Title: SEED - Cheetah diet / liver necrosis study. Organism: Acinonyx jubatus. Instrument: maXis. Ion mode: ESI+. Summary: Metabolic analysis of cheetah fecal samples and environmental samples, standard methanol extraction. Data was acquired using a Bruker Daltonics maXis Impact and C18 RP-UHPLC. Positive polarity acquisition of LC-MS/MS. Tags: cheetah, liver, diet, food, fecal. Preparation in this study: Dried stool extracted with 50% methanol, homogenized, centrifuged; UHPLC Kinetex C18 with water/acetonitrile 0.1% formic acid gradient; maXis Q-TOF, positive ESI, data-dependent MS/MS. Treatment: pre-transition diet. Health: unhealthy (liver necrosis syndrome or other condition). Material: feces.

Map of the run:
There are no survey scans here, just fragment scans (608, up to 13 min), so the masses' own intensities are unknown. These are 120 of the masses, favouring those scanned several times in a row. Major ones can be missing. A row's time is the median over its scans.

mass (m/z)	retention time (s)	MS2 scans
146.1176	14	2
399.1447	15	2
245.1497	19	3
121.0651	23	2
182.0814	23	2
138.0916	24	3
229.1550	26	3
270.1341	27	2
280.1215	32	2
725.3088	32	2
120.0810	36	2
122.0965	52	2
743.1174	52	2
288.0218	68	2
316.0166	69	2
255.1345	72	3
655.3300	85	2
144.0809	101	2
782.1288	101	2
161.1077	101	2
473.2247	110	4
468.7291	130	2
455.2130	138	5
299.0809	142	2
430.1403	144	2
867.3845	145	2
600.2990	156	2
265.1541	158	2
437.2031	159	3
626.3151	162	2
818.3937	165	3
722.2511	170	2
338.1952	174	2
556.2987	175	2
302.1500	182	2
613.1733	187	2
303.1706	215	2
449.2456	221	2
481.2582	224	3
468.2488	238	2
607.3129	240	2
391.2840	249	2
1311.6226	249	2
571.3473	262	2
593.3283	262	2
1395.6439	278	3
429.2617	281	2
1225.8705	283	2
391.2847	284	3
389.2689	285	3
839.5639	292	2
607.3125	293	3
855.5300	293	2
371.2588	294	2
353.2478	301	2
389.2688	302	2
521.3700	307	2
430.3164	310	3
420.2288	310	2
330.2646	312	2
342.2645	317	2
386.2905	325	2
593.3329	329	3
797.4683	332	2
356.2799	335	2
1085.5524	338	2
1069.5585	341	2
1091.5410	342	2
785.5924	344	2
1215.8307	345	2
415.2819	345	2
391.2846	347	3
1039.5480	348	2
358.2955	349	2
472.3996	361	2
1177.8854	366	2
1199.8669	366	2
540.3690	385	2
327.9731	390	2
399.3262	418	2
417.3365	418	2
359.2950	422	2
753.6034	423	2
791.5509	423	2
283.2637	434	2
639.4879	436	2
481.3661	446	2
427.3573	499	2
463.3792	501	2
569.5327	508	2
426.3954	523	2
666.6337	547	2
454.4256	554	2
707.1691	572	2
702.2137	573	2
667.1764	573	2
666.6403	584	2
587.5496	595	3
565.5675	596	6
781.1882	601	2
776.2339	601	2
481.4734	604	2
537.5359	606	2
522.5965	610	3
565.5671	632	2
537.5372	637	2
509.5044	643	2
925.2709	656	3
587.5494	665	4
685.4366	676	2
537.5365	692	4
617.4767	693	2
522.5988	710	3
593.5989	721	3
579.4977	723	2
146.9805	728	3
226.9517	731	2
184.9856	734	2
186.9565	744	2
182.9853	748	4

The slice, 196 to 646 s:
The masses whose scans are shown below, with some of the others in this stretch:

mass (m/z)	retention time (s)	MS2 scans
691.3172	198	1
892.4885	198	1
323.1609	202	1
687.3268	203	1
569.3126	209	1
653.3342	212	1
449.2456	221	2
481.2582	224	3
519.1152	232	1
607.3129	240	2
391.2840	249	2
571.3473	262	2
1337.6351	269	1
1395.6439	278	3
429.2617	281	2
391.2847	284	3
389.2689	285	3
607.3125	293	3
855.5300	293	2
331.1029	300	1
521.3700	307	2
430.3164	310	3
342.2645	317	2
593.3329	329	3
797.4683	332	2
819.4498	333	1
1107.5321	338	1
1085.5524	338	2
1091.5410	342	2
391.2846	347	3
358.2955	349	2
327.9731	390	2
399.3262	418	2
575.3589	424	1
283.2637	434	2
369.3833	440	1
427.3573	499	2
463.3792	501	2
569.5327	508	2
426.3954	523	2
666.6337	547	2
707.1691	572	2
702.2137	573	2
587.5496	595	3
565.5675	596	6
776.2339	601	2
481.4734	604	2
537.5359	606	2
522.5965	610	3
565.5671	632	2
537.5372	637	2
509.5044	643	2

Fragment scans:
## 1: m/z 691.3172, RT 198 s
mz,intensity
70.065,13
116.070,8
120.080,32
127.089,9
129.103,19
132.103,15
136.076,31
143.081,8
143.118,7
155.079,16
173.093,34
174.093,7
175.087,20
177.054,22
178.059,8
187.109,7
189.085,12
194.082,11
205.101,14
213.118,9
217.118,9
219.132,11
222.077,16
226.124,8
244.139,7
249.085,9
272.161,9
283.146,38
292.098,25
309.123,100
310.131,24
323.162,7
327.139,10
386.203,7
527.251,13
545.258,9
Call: Ion formula probably C33H47N4O12+. This scan alone may not settle the call. (p = 0.65).
Fragment ions:
m/z 386.203 C15H32NO10+
m/z 327.139 C23H19O2+
m/z 310.131 C18H18N2O3+•
m/z 309.123 C18H17N2O3+
m/z 292.098 C18H14NO3+
m/z 283.146 C17H19N2O2+
m/z 272.161 C12H22N3O4+
m/z 222.077 C11H12NO4+
m/z 217.118 C9H17N2O4+
m/z 205.101 C16H13+
m/z 194.082 C10H12NO3+
m/z 177.054 C10H9O3+
m/z 175.087 C10H11N2O+
m/z 173.093 C7H13N2O3+
m/z 143.118 C7H15N2O+
m/z 143.081 C6H11N2O2+
m/z 136.076 C8H10NO+
m/z 129.103 C6H13N2O+
m/z 116.070 C5H10NO2+
m/z 70.065 C4H8N+

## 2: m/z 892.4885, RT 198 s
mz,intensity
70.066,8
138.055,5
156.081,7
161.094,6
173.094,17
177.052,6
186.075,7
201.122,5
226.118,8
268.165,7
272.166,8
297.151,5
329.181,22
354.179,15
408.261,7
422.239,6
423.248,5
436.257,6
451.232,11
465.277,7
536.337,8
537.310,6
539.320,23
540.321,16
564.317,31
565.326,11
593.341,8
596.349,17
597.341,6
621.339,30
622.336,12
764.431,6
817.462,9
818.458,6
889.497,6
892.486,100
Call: Fragments with one fitting formula: 156.081 C11H10N+, 138.055 C7H8NO2+.

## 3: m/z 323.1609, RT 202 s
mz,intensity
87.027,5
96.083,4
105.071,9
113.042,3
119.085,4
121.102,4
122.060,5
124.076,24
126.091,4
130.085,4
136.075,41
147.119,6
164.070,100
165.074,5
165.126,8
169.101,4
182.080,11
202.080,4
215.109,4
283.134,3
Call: Ion formula probably C16H23N2O5+. This spectrum alone may not be enough to confirm it. (p = 0.53).
Fragment ions:
m/z 164.070 C9H10NO2+
m/z 136.075 C8H10NO+
m/z 124.076 C7H10NO+
m/z 122.060 C7H8NO+
m/z 105.071 C8H9+

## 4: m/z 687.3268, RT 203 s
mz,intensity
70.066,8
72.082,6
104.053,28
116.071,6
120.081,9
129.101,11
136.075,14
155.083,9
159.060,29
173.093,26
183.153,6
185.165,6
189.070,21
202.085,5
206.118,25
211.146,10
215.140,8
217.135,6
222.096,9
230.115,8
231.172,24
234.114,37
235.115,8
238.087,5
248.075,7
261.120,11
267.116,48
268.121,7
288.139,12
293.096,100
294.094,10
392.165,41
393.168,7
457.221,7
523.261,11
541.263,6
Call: Fragments with one fitting formula: 120.081 C8H10N+, 116.071 C5H10NO2+.

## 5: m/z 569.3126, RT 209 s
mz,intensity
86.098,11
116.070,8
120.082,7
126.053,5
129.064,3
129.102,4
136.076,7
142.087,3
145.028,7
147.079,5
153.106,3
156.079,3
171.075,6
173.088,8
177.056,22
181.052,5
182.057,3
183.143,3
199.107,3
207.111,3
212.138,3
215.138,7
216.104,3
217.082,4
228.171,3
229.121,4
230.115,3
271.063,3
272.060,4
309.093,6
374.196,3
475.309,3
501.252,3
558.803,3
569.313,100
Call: Neutral losses: C5H8 to 501.252. Fragments with one fitting formula: 136.076 C8H10NO+, 129.102 C6H13N2O+. Often a marker: 136.076 (tyrosine immonium); isomers are possible.

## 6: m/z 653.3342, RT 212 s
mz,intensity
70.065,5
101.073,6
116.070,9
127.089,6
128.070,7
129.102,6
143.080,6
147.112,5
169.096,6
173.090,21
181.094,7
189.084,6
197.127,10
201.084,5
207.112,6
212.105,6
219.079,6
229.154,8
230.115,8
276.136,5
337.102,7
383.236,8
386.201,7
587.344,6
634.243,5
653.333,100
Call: Fragments with one fitting formula: 129.102 C6H13N2O+, 116.070 C5H10NO2+, 70.065 C4H8N+. Often a marker: 70.065 (proline immonium); isomers are possible.

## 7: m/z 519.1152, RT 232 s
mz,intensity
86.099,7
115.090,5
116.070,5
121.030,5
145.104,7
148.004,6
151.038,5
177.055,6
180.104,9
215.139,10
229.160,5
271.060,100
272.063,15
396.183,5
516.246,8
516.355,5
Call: Composition C24H23O13+; not identified further. (p = 0.95).
Fragment ions:
m/z 271.060 C15H11O5+
m/z 177.055 C10H9O3+
Ranked candidates:
Pelargonidin 3-O-(6-O-malonyl-glucoside), O=C(O)CC(=O)OCC1OC(Oc2cc3c(O)cc(O)cc3[o+]c2-c2ccc(O)cc2)C(O)C(O)C1O as [M]+: 0.10
O=C(O)CC(=O)OCC1OC(Oc2cc(O)c3c(=O)cc(-c4ccc(O)cc4)oc3c2)C(O)C(O)C1O as [M+H]+: 0.03
other: 0.87

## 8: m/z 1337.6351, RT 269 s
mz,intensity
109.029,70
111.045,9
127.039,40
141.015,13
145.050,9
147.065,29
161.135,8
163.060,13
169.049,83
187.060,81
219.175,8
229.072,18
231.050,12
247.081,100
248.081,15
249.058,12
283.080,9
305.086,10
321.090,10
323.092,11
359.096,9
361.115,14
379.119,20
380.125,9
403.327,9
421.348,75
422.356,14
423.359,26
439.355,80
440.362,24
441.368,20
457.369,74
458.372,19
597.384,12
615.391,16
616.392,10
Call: Composition C63H101O30+; not identified further. (p = 0.99).
Fragment ions:
m/z 457.369 C30H49O3+
m/z 422.356 C30H46O+•
m/z 421.348 C30H45O+
m/z 379.119 C22H19O6+
m/z 323.092 C19H15O5+
m/z 305.086 C12H17O9+
m/z 247.081 C10H15O7+
m/z 231.050 C9H11O7+
m/z 219.175 C15H23O+
m/z 187.060 C8H11O5+
m/z 169.049 C8H9O4+
m/z 163.060 C6H11O5+
m/z 147.065 C6H11O4+
m/z 145.050 C6H9O4+
m/z 127.039 C6H7O3+
m/z 111.045 C6H7O2+
m/z 109.029 C6H5O2+

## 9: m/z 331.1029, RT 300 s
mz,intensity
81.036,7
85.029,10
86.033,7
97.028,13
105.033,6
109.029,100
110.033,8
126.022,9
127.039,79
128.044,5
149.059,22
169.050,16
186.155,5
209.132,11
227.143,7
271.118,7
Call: Composition C14H19O9+; not identified further. (p = 1.00). Class: Carboxylic acids and derivatives.
Fragment ions:
m/z 169.050 C8H9O4+
m/z 149.059 C9H9O2+
m/z 127.039 C6H7O3+
m/z 109.029 C6H5O2+
m/z 105.033 C7H5O+
m/z 97.028 C5H5O2+
m/z 85.029 C4H5O2+
Ranked candidates for C14H20O10 [M+H-H2O]+:
CC(=O)OCC1OC(O)C(OC(C)=O)C(OC(C)=O)C1OC(C)=O: 0.18
other: 0.82

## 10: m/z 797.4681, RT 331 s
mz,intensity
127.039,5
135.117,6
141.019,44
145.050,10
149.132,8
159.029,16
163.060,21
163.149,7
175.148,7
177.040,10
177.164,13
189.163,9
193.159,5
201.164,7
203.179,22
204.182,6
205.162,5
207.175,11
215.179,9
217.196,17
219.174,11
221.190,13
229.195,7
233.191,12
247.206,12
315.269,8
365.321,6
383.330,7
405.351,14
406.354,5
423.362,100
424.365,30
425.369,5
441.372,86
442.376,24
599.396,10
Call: [M+H]+ of C42H68O14; a weak lead is Soyasaponin III, CC1(C)CC(O)C2(C)CCC3(C)C(=CCC4C5(C)CCC(OC6OC(C(=O)O)C(O)C(O)C6OC6OC(CO)C(O)C(O)C6O)C(C)(CO)C5CCC43C)C2C1 or something close to it. (p = 0.69). Class: Prenol lipids.
Fragment ions:
m/z 599.396 C36H55O7+
m/z 423.362 C30H47O+
m/z 405.351 C30H45+
m/z 365.321 C27H41+
m/z 315.269 C22H35O+
m/z 247.206 C17H27O+
m/z 233.191 C16H25O+
m/z 229.195 C17H25+
m/z 221.190 C15H25O+
m/z 219.174 C15H23O+
m/z 217.196 C16H25+
m/z 215.179 C16H23+
m/z 207.175 C14H23O+
m/z 203.179 C15H23+
m/z 201.164 C15H21+
m/z 193.159 C13H21O+
m/z 189.163 C14H21+
m/z 177.164 C13H21+
m/z 177.040 C6H9O6+
m/z 175.148 C13H19+
m/z 163.149 C12H19+
m/z 163.060 C6H11O5+
m/z 159.029 C6H7O5+
m/z 149.132 C11H17+
m/z 145.050 C6H9O4+
m/z 141.019 C6H5O4+
m/z 135.117 C10H15+
m/z 127.039 C6H7O3+

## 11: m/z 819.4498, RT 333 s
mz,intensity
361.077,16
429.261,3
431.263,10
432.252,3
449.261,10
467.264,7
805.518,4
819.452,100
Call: Appears at about the same time as scan 10, and together they fit one molecule, C42H68O14, as [M+H]+ there and [M+Na]+ here. So this ion is probably C42H68NaO14+.
Fragment ions:
m/z 819.452 C42H68NaO14+ (precursor)
m/z 432.252 C25H36O6+•
m/z 431.263 C20H40NaO8+
m/z 429.261 C24H38NaO5+
m/z 361.077 C14H17O11+
Ranked candidates for C42H68O14 [M+Na]+:
Soyasaponin III, CC1(C)CC(O)C2(C)CCC3(C)C(=CCC4C5(C)CCC(OC6OC(C(=O)O)C(O)C(O)C6OC6OC(CO)C(O)C(O)C6O)C(C)(CO)C5CCC43C)C2C1: 0.38
CC1(C)CC2C3=CCC4C5(C)CCC(OC6OC(C(=O)O)C(O)C(O)C6OC6OC(CO)C(O)C(O)C6O)C(C)(CO)C5CCC4(C)C3(C)CCC2(C)CC1O: 0.06
other: 0.56

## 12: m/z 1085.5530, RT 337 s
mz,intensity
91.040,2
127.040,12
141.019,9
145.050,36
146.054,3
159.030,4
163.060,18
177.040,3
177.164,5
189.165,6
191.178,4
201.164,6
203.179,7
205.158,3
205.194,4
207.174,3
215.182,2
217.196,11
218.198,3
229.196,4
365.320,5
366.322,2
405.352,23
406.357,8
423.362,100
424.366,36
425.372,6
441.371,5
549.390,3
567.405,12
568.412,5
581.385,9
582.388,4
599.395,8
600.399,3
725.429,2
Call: Likely CC1=C(O)C(=O)CC(OC2CC(C)(C)CC3C4=CCC5C6(C)CCC(OC7OC(C(=O)O)C(O)C(O)C7OC7OC(CO)C(O)C(O)C7OC7OC(CO)C(O)C(O)C7O)C(C)(CO)C6CCC5(C)C4(C)CCC23C)O1 or a close isomer (C54H84O22, [M+H]+). (p = 0.70). Class: Prenol lipids.
Fragment ions:
m/z 599.395 C36H55O7+
m/z 423.362 C30H47O+
m/z 405.352 C30H45+
m/z 365.320 C27H41+
m/z 217.196 C16H25+
m/z 203.179 C15H23+
m/z 201.164 C15H21+
m/z 189.165 C14H21+
m/z 177.164 C13H21+
m/z 163.060 C6H11O5+
m/z 145.050 C6H9O4+
m/z 141.019 C6H5O4+
m/z 127.040 C6H7O3+

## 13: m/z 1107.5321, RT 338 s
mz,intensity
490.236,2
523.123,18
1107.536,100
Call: Elutes with scan 12, and the two masses fit one molecule, C54H84O22, as [M+H]+ there and [M+Na]+ here. That would make the ion C54H84NaO22+.

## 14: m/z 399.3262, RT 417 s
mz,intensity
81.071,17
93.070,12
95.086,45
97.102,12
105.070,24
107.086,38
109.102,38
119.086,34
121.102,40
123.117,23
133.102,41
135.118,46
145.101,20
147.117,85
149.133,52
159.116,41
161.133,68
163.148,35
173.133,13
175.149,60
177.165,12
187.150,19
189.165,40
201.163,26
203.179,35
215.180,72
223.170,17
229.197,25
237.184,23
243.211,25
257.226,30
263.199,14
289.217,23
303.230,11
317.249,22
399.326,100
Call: Level 3: related to the [M+H-2H2O]+ ion of 5beta-Cholestane-3alpha,7alpha,26-triol, CC(CO)CCCC(C)C1CCC2C3C(O)CC4CC(O)CCC4(C)C3CCC12C, with +O -H2 (+13.9793 Da). Ion formula C27H43O2+. Most simply CH2 oxidized to a carbonyl, position undetermined.
Fragment ions:
m/z 399.326 C27H43O2+ (precursor)
m/z 317.249 C21H33O2+
m/z 289.217 C19H29O2+
m/z 257.226 C19H29+
m/z 243.211 C18H27+
m/z 223.170 C14H23O2+
m/z 215.180 C16H23+
m/z 203.179 C15H23+
m/z 189.165 C14H21+
m/z 175.149 C13H19+
m/z 173.133 C13H17+
m/z 163.148 C12H19+
m/z 161.133 C12H17+
m/z 159.116 C12H15+
m/z 149.133 C11H17+
m/z 147.117 C11H15+
m/z 145.101 C11H13+
m/z 135.118 C10H15+
m/z 133.102 C10H13+
m/z 123.117 C9H15+
m/z 121.102 C9H13+
m/z 119.086 C9H11+
m/z 109.102 C8H13+
m/z 107.086 C8H11+
m/z 105.070 C8H9+
m/z 95.086 C7H11+

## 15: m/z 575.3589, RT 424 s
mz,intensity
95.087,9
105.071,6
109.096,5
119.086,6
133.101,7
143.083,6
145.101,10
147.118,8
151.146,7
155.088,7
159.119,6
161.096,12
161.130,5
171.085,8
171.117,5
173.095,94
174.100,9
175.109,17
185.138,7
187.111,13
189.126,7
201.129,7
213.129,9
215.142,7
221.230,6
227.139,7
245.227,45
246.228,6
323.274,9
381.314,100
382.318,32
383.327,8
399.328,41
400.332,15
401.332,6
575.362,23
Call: Neutral losses: C6H8O6 to 399.328. Fragments with one fitting formula: 171.117 C13H15+, 145.101 C11H13+, 133.101 C10H13+, 119.086 C9H11+.

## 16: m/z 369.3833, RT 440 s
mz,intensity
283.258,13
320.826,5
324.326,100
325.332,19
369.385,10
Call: Composition C23H49N2O+; not identified further. (p = 1.00).
Fragment ions:
m/z 369.385 C23H49N2O+ (precursor)
m/z 324.326 C21H42NO+
Ranked candidates for C23H48N2O [M+H]+:
Stearamidopropyl dimethylamine, CCCCCCCCCCCCCCCCCC(=O)NCCCN(C)C: 0.21
N-[3-(dimethylamino)propyl]-16-methylheptadecanamide, CC(C)CCCCCCCCCCCCCCC(=O)NCCCN(C)C: 0.14
other: 0.65

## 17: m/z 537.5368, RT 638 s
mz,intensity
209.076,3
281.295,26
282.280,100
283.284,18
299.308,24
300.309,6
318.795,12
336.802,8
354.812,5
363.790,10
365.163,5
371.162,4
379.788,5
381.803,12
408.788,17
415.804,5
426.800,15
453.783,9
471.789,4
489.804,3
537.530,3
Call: [M+H]+ of C34H68N2O2; a weak lead is N-[2-(hexadecanoylamino)ethyl]hexadecanamide, CCCCCCCCCCCCCCCC(=O)NCCNC(=O)CCCCCCCCCCCCCCC or something close to it. (p = 0.66). Class: Fatty Acyls.
Fragment ions:
m/z 537.530 C34H69N2O2+ (precursor)
m/z 282.280 C18H36NO+
m/z 281.295 C18H37N2+

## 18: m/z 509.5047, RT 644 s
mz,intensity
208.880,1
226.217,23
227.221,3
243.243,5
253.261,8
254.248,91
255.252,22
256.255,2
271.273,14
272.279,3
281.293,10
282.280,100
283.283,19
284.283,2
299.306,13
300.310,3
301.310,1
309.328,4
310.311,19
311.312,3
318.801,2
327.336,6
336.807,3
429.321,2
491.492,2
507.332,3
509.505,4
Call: [M+H]+ of C32H64N2O2; a weak lead is N-[2-(tetradecanoylamino)ethyl]hexadecanamide, CCCCCCCCCCCCCCCC(=O)NCCNC(=O)CCCCCCCCCCCCC or something close to it. (p = 0.50).
Fragment ions:
m/z 509.505 C32H65N2O2+ (precursor)
m/z 310.311 C20H40NO+
m/z 299.306 C18H39N2O+
m/z 282.280 C18H36NO+
m/z 254.248 C16H32NO+
m/z 243.243 C14H31N2O+
m/z 226.217 C14H28NO+

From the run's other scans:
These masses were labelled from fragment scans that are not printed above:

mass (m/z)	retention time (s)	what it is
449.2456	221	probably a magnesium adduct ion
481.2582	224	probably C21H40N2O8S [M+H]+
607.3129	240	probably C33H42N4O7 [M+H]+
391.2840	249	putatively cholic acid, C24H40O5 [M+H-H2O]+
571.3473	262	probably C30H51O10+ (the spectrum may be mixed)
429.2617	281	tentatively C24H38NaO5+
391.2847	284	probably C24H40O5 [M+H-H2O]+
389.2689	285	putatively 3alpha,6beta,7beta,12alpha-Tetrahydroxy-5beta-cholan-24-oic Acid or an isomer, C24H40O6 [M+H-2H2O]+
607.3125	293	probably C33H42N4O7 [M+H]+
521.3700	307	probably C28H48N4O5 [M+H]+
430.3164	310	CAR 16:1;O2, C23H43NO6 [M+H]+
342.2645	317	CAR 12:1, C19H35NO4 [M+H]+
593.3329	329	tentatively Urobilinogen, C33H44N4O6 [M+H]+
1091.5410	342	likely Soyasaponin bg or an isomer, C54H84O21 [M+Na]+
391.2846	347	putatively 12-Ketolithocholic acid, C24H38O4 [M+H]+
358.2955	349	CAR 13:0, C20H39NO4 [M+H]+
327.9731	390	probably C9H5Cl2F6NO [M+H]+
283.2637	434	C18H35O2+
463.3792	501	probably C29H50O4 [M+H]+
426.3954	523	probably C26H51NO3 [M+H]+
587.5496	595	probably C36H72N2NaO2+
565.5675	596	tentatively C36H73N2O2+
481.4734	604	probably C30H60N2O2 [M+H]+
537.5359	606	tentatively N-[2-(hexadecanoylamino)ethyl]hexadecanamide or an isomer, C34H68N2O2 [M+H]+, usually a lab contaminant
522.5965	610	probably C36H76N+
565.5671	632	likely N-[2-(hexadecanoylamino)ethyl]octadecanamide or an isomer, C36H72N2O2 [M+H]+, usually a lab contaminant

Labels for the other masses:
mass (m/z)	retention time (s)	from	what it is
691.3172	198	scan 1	tentatively C33H47N4O12+
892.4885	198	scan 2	unlabelled
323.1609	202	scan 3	tentatively C16H23N2O5+
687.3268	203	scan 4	unlabelled
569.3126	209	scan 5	unlabelled
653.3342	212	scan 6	unlabelled
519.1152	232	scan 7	C24H23O13+
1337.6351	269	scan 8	C63H101O30+
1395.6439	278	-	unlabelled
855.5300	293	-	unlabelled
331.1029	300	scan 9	C14H19O9+
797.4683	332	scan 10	tentatively Soyasaponin III or an isomer, C42H68O14 [M+H]+
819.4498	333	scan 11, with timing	probably [M+Na]+ of the molecule that gives 797.4683 (tentatively Soyasaponin III or an isomer)
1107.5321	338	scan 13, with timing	probably [M+Na]+ of the molecule that gives 1085.5524 (C54H84O22)
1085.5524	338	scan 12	likely CC1=C(O)C(=O)CC(OC2CC(C)(C)CC3C4=CCC5C6(C)CCC(OC7OC(C(=O)O)C(O)C(O)C7OC7OC(CO)C(O)C(O)C7OC7OC(CO)C(O)C(O)C7O)C(C)(CO)C6CCC5(C)C4(C)CCC23C)O1 or an isomer, C54H84O22 [M+H]+
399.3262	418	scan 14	C27H43O2+
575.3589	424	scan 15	unlabelled
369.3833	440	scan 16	C23H49N2O+
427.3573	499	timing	probably [M+H-2H2O]+ of the molecule that gives 463.3792 (C29H50O4)
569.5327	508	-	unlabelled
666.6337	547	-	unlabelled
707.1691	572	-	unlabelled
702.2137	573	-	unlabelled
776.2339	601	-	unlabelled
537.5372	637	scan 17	tentatively N-[2-(hexadecanoylamino)ethyl]hexadecanamide or an isomer, C34H68N2O2 [M+H]+, usually a lab contaminant
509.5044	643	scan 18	tentatively N-[2-(tetradecanoylamino)ethyl]hexadecanamide or an isomer, C32H64N2O2 [M+H]+, usually a lab contaminant

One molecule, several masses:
- At 332 s, 2 masses probably come from one molecule, tentatively Soyasaponin III or an isomer (C42H68O14): 797.4683 [M+H]+ and 819.4498 [M+Na]+.
- At 338 s, 2 masses probably come from one molecule, likely CC1=C(O)C(=O)CC(OC2CC(C)(C)CC3C4=CCC5C6(C)CCC(OC7OC(C(=O)O)C(O)C(O)C7OC7OC(CO)C(O)C(O)C7OC7OC(CO)C(O)C(O)C7O)C(C)(CO)C6CCC5(C)C4(C)CCC23C)O1 or an isomer (C54H84O22): 1085.5524 [M+H]+ and 1107.5321 [M+Na]+.
- At 501 s, 2 masses probably come from one molecule, C29H50O4: 463.3792 [M+H]+ and 427.3573 [M+H-2H2O]+.